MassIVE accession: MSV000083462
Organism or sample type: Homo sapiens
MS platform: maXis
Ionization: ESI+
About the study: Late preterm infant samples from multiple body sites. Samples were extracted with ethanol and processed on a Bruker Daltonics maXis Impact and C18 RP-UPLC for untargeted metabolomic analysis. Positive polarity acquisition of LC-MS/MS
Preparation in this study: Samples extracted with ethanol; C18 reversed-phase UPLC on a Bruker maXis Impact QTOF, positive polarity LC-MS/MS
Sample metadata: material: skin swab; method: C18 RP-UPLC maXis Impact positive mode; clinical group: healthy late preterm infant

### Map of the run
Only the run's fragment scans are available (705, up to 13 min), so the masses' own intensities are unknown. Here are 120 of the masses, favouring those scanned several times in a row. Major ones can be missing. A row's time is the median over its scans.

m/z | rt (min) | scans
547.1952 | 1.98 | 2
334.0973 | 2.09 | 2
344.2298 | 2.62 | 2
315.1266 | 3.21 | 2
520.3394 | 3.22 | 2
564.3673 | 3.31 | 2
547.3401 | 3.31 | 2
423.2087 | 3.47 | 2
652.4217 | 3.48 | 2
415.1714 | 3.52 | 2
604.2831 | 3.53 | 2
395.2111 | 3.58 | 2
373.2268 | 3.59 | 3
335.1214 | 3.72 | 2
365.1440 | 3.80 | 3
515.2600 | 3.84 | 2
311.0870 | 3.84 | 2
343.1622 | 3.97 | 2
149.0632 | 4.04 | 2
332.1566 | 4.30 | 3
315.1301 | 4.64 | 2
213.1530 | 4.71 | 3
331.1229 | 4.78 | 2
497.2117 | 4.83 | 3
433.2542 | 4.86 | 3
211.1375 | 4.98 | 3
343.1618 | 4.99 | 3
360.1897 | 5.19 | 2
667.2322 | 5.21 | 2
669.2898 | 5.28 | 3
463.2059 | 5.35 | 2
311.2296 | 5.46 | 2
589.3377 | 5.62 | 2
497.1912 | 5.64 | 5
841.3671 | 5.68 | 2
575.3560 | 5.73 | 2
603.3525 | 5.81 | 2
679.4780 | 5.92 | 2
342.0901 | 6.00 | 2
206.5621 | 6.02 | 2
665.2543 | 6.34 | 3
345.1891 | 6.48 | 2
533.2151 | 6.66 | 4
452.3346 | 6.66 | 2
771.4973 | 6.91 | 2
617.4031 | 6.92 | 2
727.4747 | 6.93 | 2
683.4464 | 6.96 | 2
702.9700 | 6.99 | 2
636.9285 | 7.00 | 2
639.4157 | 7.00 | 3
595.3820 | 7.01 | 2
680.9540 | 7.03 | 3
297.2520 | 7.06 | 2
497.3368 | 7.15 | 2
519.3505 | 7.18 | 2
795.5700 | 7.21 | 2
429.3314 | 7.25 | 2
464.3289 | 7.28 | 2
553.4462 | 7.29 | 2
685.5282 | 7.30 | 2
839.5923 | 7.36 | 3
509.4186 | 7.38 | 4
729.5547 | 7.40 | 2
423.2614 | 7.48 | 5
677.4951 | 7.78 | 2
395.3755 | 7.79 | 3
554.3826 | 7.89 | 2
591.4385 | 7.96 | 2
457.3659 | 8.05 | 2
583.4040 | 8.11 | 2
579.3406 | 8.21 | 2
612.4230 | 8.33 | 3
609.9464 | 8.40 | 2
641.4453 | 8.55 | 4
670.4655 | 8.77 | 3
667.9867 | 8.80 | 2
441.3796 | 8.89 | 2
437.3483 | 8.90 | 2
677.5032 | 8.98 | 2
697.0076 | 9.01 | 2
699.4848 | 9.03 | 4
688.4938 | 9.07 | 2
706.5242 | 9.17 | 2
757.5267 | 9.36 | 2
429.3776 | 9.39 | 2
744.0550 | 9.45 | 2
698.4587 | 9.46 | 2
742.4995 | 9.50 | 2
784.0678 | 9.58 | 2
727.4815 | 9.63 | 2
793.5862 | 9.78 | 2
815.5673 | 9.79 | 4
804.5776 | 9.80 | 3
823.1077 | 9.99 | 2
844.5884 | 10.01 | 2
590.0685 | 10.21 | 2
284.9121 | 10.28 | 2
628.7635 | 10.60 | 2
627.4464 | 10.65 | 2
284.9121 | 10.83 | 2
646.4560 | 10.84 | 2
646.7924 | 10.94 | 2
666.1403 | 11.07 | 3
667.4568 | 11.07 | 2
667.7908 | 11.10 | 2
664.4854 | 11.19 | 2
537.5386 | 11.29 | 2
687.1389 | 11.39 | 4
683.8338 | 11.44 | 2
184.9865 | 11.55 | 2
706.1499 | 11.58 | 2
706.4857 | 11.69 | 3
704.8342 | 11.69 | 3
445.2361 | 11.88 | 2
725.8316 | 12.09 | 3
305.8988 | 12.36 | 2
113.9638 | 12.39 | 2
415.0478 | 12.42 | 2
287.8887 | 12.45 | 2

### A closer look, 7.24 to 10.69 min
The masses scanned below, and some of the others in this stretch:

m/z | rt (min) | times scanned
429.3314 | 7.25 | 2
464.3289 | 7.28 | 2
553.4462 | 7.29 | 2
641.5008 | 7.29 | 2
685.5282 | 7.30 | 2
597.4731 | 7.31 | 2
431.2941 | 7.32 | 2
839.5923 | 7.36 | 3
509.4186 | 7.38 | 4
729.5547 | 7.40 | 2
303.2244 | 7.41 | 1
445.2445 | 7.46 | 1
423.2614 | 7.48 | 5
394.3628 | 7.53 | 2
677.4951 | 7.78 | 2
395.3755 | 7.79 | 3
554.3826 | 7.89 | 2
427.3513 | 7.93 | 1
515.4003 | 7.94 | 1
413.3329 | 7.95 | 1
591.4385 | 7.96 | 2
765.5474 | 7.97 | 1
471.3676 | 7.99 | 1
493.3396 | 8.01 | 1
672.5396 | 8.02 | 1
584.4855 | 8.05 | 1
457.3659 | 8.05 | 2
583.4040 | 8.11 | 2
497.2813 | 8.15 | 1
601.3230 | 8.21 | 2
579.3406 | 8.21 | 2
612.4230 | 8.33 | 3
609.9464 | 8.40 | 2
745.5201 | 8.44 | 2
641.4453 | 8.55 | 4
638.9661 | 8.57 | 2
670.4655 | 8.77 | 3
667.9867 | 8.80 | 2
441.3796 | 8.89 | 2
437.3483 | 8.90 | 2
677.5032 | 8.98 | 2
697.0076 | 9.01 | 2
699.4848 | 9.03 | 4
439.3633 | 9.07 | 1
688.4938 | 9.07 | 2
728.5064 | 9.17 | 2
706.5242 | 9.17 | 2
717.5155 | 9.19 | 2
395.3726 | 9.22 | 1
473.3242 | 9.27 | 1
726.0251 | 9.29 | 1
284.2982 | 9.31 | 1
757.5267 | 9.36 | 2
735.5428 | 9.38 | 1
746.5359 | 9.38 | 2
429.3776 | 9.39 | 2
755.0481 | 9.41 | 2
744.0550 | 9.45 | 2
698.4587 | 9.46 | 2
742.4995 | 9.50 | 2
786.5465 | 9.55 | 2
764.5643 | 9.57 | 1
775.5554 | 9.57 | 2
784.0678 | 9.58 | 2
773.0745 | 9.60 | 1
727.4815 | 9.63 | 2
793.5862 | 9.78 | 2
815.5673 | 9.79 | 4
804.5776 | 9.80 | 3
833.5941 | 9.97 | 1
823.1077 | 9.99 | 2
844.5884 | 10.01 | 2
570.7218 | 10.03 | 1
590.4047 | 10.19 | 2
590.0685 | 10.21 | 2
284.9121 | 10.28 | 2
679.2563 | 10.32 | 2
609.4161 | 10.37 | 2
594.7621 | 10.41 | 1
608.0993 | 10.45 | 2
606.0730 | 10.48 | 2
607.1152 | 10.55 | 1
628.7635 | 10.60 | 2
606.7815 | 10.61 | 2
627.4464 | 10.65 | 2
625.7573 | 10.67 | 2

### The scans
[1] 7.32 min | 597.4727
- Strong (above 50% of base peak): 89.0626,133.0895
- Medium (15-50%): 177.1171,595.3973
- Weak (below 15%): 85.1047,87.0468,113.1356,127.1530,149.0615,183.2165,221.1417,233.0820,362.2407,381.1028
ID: No formula scored well. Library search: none.

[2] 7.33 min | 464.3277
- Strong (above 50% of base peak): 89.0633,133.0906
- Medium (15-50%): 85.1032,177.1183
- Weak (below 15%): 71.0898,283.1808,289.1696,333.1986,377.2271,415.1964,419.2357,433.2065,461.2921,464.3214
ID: By mass alone: 85.1032 C6H13+. No formula scored well. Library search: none.

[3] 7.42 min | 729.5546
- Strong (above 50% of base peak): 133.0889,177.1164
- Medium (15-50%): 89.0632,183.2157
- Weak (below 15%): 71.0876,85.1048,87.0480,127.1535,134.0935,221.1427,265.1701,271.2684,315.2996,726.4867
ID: By mass alone: 71.0876 C5H11+. No formula scored well. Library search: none.

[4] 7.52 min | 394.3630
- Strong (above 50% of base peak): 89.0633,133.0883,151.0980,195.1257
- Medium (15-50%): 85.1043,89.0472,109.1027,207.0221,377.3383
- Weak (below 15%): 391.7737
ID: Losses from the precursor: NH3 to 377.3383. By mass alone: 109.1027 C8H13+. No formula scored well. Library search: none.

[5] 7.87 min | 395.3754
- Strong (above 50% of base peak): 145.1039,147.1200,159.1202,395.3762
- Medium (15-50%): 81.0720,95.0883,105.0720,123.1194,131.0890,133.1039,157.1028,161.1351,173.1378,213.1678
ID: No formula scored well. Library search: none.

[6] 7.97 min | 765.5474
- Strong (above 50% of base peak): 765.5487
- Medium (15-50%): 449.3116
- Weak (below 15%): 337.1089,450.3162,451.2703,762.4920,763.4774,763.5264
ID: Ion formula probably C42H79NaO8P+. This ion alone may not settle the call.

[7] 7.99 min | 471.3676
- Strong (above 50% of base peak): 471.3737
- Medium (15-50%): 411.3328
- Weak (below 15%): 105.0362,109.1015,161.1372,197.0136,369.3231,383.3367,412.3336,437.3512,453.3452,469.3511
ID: Ion formula probably C27H51O6+. A better scan would help confirm this.

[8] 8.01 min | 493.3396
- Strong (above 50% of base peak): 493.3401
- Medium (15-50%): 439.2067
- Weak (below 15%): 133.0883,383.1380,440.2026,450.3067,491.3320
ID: Ion formula probably C29H46N2NaO3+. This ion alone may not settle the call.

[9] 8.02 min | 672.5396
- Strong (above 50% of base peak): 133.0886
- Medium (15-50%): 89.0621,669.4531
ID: Ion formula probably C38H74NO8+. A better scan would help confirm this. Confidence 0.74.

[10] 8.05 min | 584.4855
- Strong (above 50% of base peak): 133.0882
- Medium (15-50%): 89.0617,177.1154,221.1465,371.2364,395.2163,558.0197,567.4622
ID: Losses from the precursor: NH3 to 567.4622. By mass alone: 89.0617 C4H9O2+. Commonly read as 89.0617 (polyethylene glycol unit), though other structures fit. No formula scored well. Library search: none.

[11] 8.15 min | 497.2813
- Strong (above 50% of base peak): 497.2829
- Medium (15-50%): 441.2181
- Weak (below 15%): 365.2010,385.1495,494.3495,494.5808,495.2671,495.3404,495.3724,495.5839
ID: Losses from the precursor: C4H8 to 441.2181. Ion formula C28H43NaO4P+; adduct and structure open. This ion alone may not settle the call.

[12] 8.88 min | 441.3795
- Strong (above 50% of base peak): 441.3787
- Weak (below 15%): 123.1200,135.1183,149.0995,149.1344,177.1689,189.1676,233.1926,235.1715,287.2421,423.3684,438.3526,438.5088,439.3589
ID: Losses from the precursor: H2O to 423.3684. By mass alone: 149.1344 C11H17+, 135.1183 C10H15+. Tentative formulas, best first: C24H49N4O3+ 0.16. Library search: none.

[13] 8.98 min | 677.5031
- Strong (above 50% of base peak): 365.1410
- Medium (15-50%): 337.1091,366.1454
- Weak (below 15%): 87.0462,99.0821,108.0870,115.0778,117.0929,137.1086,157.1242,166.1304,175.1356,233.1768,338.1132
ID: Ion formula probably C37H70N2NaO7+. A better scan would help confirm this.

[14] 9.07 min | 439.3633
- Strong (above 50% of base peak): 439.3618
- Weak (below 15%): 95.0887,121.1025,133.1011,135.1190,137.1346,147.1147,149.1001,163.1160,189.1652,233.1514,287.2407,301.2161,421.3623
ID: C30H47O2+; most likely C30H46O2 as [M+H]+. No structure assigned. Confidence 0.83. Class: Prenol lipids. A better scan would help confirm this.
Possible structures for C30H46O2 [M+H]+ (probability): 0.21 Olean-12-ene-3,11-dione, CC1(C)CCC2(C)CCC3(C)C(=CC(=O)C4C5(C)CCC(=O)C(C)(C)C5CCC43C)C2C1; 0.12 CC1CCC2(C)CCC3(C)C(=CC(=O)C4C5(C)CCC(=O)C(C)(C)C5CCC43C)C2C1C; 0.09 CC1(CO)CCC2(C)CCC3(C)C(=CC(=O)C4C5(C)CC=CC(C)(C)C5CCC43C)C2C1; 0.58 not listed

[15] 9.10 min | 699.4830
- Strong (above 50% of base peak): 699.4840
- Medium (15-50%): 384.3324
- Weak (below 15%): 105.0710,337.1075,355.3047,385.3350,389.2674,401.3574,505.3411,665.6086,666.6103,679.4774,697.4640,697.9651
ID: Ion formula probably C38H69NO8P+. The selected precursor is its M+1 isotope peak.

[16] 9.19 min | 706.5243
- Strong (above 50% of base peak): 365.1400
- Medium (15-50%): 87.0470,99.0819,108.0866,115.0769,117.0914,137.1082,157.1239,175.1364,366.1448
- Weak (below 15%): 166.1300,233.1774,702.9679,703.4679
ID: Ion formula probably C41H73NO6P+. This ion alone may not settle the call. Confidence 0.58.

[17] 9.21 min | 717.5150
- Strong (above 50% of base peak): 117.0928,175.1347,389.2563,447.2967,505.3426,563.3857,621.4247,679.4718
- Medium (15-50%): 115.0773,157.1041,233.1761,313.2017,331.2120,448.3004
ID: By mass alone: 117.0928 C6H13O2+, 115.0773 C6H11O2+. No formula scored well. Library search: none.

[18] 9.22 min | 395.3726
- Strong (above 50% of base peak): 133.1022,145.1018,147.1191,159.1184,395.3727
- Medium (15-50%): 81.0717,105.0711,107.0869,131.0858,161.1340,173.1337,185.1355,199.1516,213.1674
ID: Ion formula probably C29H47+. A better scan would help confirm this. Confidence 0.81.
Possible structures (probability): 0.13 Ikshusterol, CCC(CCC(C)C1CCC2C3C(O)C=C4CC(O)CCC4(C)C3CCC12C)C(C)C as [M+H-2H2O]+; 0.03 Stigmast-4-ene-3,6-diol, CCC(CCC(C)C1CCC2C3CC(O)C4=CC(O)CCC4(C)C3CCC12C)C(C)C as [M+H-2H2O]+; 0.03 CCC(CCC(C)C1CCC2C3C=CC4=CC=CCC4(C)C3CCC12C)C(C)C as [M+H]+; 0.81 not listed

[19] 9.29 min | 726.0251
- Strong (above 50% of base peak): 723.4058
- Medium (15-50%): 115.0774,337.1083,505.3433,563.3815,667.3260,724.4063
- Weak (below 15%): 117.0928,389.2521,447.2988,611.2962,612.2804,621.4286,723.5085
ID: By mass alone: 117.0928 C6H13O2+, 115.0774 C6H11O2+. No formula scored well. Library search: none.

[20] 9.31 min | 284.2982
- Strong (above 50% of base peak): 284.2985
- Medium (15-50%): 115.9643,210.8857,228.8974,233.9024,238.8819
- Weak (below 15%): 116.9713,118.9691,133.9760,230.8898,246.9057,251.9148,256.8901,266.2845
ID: Ion formula C18H38NO+; adduct and structure open. A better scan would help confirm this. Much of the strong signal is not assigned to this ion.

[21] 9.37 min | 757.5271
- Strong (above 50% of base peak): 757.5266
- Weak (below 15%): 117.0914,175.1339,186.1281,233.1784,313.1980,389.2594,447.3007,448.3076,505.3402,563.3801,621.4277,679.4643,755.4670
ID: Ion formula probably C42H75N2NaO6P+. This ion alone may not settle the call. Confidence 0.87.

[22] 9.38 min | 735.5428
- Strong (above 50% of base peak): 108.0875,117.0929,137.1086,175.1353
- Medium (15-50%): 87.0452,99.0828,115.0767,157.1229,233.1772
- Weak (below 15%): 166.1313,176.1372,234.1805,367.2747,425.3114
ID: Ion formula probably C42H76N2O6P+. A better scan would help confirm this. Confidence 0.76.

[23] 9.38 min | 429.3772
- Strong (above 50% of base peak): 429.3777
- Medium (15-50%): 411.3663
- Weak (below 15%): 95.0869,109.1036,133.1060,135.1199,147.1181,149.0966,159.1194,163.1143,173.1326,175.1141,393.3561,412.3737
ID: Losses from the precursor: H2O to 411.3663, 2 H2O to 393.3561. Ion formula probably C29H49O2+. Confidence 0.57.

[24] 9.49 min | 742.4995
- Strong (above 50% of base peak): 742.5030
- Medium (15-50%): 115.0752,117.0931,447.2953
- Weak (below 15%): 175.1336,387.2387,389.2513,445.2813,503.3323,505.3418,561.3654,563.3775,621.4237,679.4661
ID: By mass alone: 117.0931 C6H13O2+. Tentative formulas, best first: C40H73NO9P+ 0.19. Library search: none.

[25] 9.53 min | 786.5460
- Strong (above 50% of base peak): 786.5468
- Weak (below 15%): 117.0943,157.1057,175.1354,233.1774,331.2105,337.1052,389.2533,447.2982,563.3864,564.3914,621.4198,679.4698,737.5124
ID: A weak lead: PC O-36:6, C44H78NO7P, [M+Na]+. This ion alone may not settle the call. Confidence 0.60.

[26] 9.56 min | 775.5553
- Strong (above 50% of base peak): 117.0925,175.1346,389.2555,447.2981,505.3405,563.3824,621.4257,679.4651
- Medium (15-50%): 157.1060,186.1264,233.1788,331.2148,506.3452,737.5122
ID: No formula scored well. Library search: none.

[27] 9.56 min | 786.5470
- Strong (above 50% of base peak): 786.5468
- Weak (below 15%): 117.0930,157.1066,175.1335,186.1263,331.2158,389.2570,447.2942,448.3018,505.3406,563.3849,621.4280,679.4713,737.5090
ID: A weak lead: PC O-36:6, C44H78NO7P, [M+Na]+. This ion alone may not settle the call. Confidence 0.61.

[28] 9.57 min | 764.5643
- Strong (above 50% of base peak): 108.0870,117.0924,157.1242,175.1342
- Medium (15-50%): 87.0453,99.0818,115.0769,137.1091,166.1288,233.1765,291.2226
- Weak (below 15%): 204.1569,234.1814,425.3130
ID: Elutes with scan 25, and the two masses fit one molecule, C44H78NO7P, as [M+Na]+ there and [M+H]+ here. The ion is then C44H79NO7P+.

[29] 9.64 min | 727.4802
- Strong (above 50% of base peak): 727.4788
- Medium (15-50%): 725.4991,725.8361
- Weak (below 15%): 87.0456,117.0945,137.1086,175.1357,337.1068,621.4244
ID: By mass alone: 137.1086 C8H13N2+, 87.0456 C4H7O2+. No formula scored well. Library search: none.

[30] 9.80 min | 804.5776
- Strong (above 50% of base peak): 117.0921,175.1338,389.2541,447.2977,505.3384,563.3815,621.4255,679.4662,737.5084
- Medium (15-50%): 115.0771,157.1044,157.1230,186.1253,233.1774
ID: No formula scored well. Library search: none.

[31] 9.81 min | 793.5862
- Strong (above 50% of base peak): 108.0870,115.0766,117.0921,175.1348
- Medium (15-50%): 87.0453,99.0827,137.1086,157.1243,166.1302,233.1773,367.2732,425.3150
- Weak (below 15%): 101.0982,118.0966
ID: By mass alone: 157.1243 C9H17O2+, 137.1086 C8H13N2+, 87.0453 C4H7O2+. No formula scored well. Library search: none.

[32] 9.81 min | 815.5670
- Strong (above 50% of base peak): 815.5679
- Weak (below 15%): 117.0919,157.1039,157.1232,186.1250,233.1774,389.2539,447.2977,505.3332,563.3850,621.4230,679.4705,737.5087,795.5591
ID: Ion formula probably C46H81NaO8P+. This ion alone may not settle the call. Confidence 0.63.

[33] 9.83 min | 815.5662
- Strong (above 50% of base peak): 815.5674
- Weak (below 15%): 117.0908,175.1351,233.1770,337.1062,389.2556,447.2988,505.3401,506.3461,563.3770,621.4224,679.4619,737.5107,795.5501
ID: Ion formula probably C46H81NaO8P+. This ion alone may not settle the call. Confidence 0.64.

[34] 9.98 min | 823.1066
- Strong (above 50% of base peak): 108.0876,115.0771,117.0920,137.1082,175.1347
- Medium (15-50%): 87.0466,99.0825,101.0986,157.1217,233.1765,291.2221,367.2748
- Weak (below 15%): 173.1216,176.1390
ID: By mass alone: 137.1082 C8H13N2+, 115.0771 C6H11O2+, 99.0825 C6H11O+. No formula scored well. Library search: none.

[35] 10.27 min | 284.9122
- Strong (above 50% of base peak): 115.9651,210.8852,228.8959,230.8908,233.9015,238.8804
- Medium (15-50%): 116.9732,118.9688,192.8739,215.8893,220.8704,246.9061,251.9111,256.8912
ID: Likely inorganic or metal-containing ion. Confidence 0.80.

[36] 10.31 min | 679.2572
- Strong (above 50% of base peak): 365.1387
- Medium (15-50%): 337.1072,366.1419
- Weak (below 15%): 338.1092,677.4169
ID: Tentative formulas, best first: C33H43O15+ 0.16. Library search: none.

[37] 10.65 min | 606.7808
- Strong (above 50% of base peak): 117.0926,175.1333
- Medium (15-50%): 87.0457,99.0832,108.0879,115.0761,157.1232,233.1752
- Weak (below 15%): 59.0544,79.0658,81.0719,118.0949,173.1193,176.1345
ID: By mass alone: 87.0457 C4H7O2+, 81.0719 C6H9+. No formula scored well. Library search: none.

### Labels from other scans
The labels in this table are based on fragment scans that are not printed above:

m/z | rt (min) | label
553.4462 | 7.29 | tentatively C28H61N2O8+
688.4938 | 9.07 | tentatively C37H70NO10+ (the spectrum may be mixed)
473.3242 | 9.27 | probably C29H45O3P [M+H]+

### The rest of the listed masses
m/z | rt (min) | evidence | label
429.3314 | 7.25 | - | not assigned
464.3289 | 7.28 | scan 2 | not assigned
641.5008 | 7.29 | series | likely an ethoxylated polymer, one of a series 44.026 Da apart in neutral mass
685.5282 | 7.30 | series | likely an ethoxylated polymer, one of a series 44.026 Da apart in neutral mass
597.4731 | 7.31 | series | likely an ethoxylated polymer, one of a series 44.026 Da apart in neutral mass
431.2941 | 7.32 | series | likely an ethoxylated polymer, one of a series 44.026 Da apart in neutral mass
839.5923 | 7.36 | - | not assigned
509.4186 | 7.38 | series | likely an ethoxylated polymer, one of a series 44.026 Da apart in neutral mass
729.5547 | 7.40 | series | likely an ethoxylated polymer, one of a series 44.026 Da apart in neutral mass
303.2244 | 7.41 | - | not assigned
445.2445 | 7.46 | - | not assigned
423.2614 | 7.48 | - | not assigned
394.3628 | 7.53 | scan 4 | not assigned
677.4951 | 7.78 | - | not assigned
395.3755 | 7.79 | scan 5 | not assigned
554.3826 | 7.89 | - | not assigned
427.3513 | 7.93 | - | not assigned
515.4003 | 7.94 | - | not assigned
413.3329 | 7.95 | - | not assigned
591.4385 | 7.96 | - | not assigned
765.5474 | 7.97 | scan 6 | tentatively C42H79NaO8P+
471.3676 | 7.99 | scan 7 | tentatively C27H51O6+
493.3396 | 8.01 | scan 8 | tentatively C29H46N2NaO3+
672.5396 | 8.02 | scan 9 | tentatively C38H74NO8+
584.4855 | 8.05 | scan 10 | not assigned
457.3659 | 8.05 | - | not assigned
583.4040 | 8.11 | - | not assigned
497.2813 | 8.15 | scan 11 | probably C28H43NaO4P+
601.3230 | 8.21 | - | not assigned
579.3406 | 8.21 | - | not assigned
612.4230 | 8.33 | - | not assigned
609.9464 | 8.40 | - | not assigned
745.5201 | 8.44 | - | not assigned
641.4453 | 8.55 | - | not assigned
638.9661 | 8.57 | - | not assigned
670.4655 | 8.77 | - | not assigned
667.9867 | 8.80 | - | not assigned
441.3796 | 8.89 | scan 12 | not assigned
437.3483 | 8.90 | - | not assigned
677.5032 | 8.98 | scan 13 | tentatively C37H70N2NaO7+
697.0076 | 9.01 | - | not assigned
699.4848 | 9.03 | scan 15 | perhaps an isotope peak of C38H69NO8P+
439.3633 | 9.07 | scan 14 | probably C30H46O2 [M+H]+
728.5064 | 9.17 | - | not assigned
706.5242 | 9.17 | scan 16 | tentatively C41H73NO6P+
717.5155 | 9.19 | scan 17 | not assigned
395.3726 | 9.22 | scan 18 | tentatively C29H47+
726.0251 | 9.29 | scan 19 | not assigned
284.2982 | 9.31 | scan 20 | probably C18H38NO+ (the spectrum may be mixed)
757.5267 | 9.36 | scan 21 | tentatively C42H75N2NaO6P+
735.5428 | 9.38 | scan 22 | tentatively C42H76N2O6P+
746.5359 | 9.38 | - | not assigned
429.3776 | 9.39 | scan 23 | tentatively C29H49O2+
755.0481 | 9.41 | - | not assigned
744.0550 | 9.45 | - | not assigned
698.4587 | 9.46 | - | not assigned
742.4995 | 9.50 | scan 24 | not assigned
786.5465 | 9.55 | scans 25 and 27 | tentatively PC O-36:6, C44H78NO7P [M+Na]+
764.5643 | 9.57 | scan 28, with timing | probably [M+H]+ of the molecule that gives 786.5465 (tentatively PC O-36:6)
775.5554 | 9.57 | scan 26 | not assigned
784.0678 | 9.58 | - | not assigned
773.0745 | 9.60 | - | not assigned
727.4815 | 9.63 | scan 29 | not assigned
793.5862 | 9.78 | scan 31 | not assigned
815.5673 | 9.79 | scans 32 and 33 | tentatively C46H81NaO8P+
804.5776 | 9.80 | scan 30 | not assigned
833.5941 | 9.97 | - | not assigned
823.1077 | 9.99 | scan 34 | not assigned
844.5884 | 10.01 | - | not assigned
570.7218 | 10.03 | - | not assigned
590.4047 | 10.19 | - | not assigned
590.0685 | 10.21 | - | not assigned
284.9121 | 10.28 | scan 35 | probably an inorganic or metal-containing ion
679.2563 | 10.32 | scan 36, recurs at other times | not assigned (perhaps background, or a peak's tail)
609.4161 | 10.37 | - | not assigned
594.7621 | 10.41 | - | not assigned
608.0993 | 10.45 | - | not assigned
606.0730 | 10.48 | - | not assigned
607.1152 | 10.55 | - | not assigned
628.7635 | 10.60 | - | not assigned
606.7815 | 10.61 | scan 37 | not assigned
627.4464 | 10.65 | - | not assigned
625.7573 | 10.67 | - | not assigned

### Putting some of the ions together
- At 9.55 min, 2 masses probably come from one molecule, tentatively PC O-36:6 (C44H78NO7P): 786.5465 [M+Na]+ and 764.5643 [M+H]+.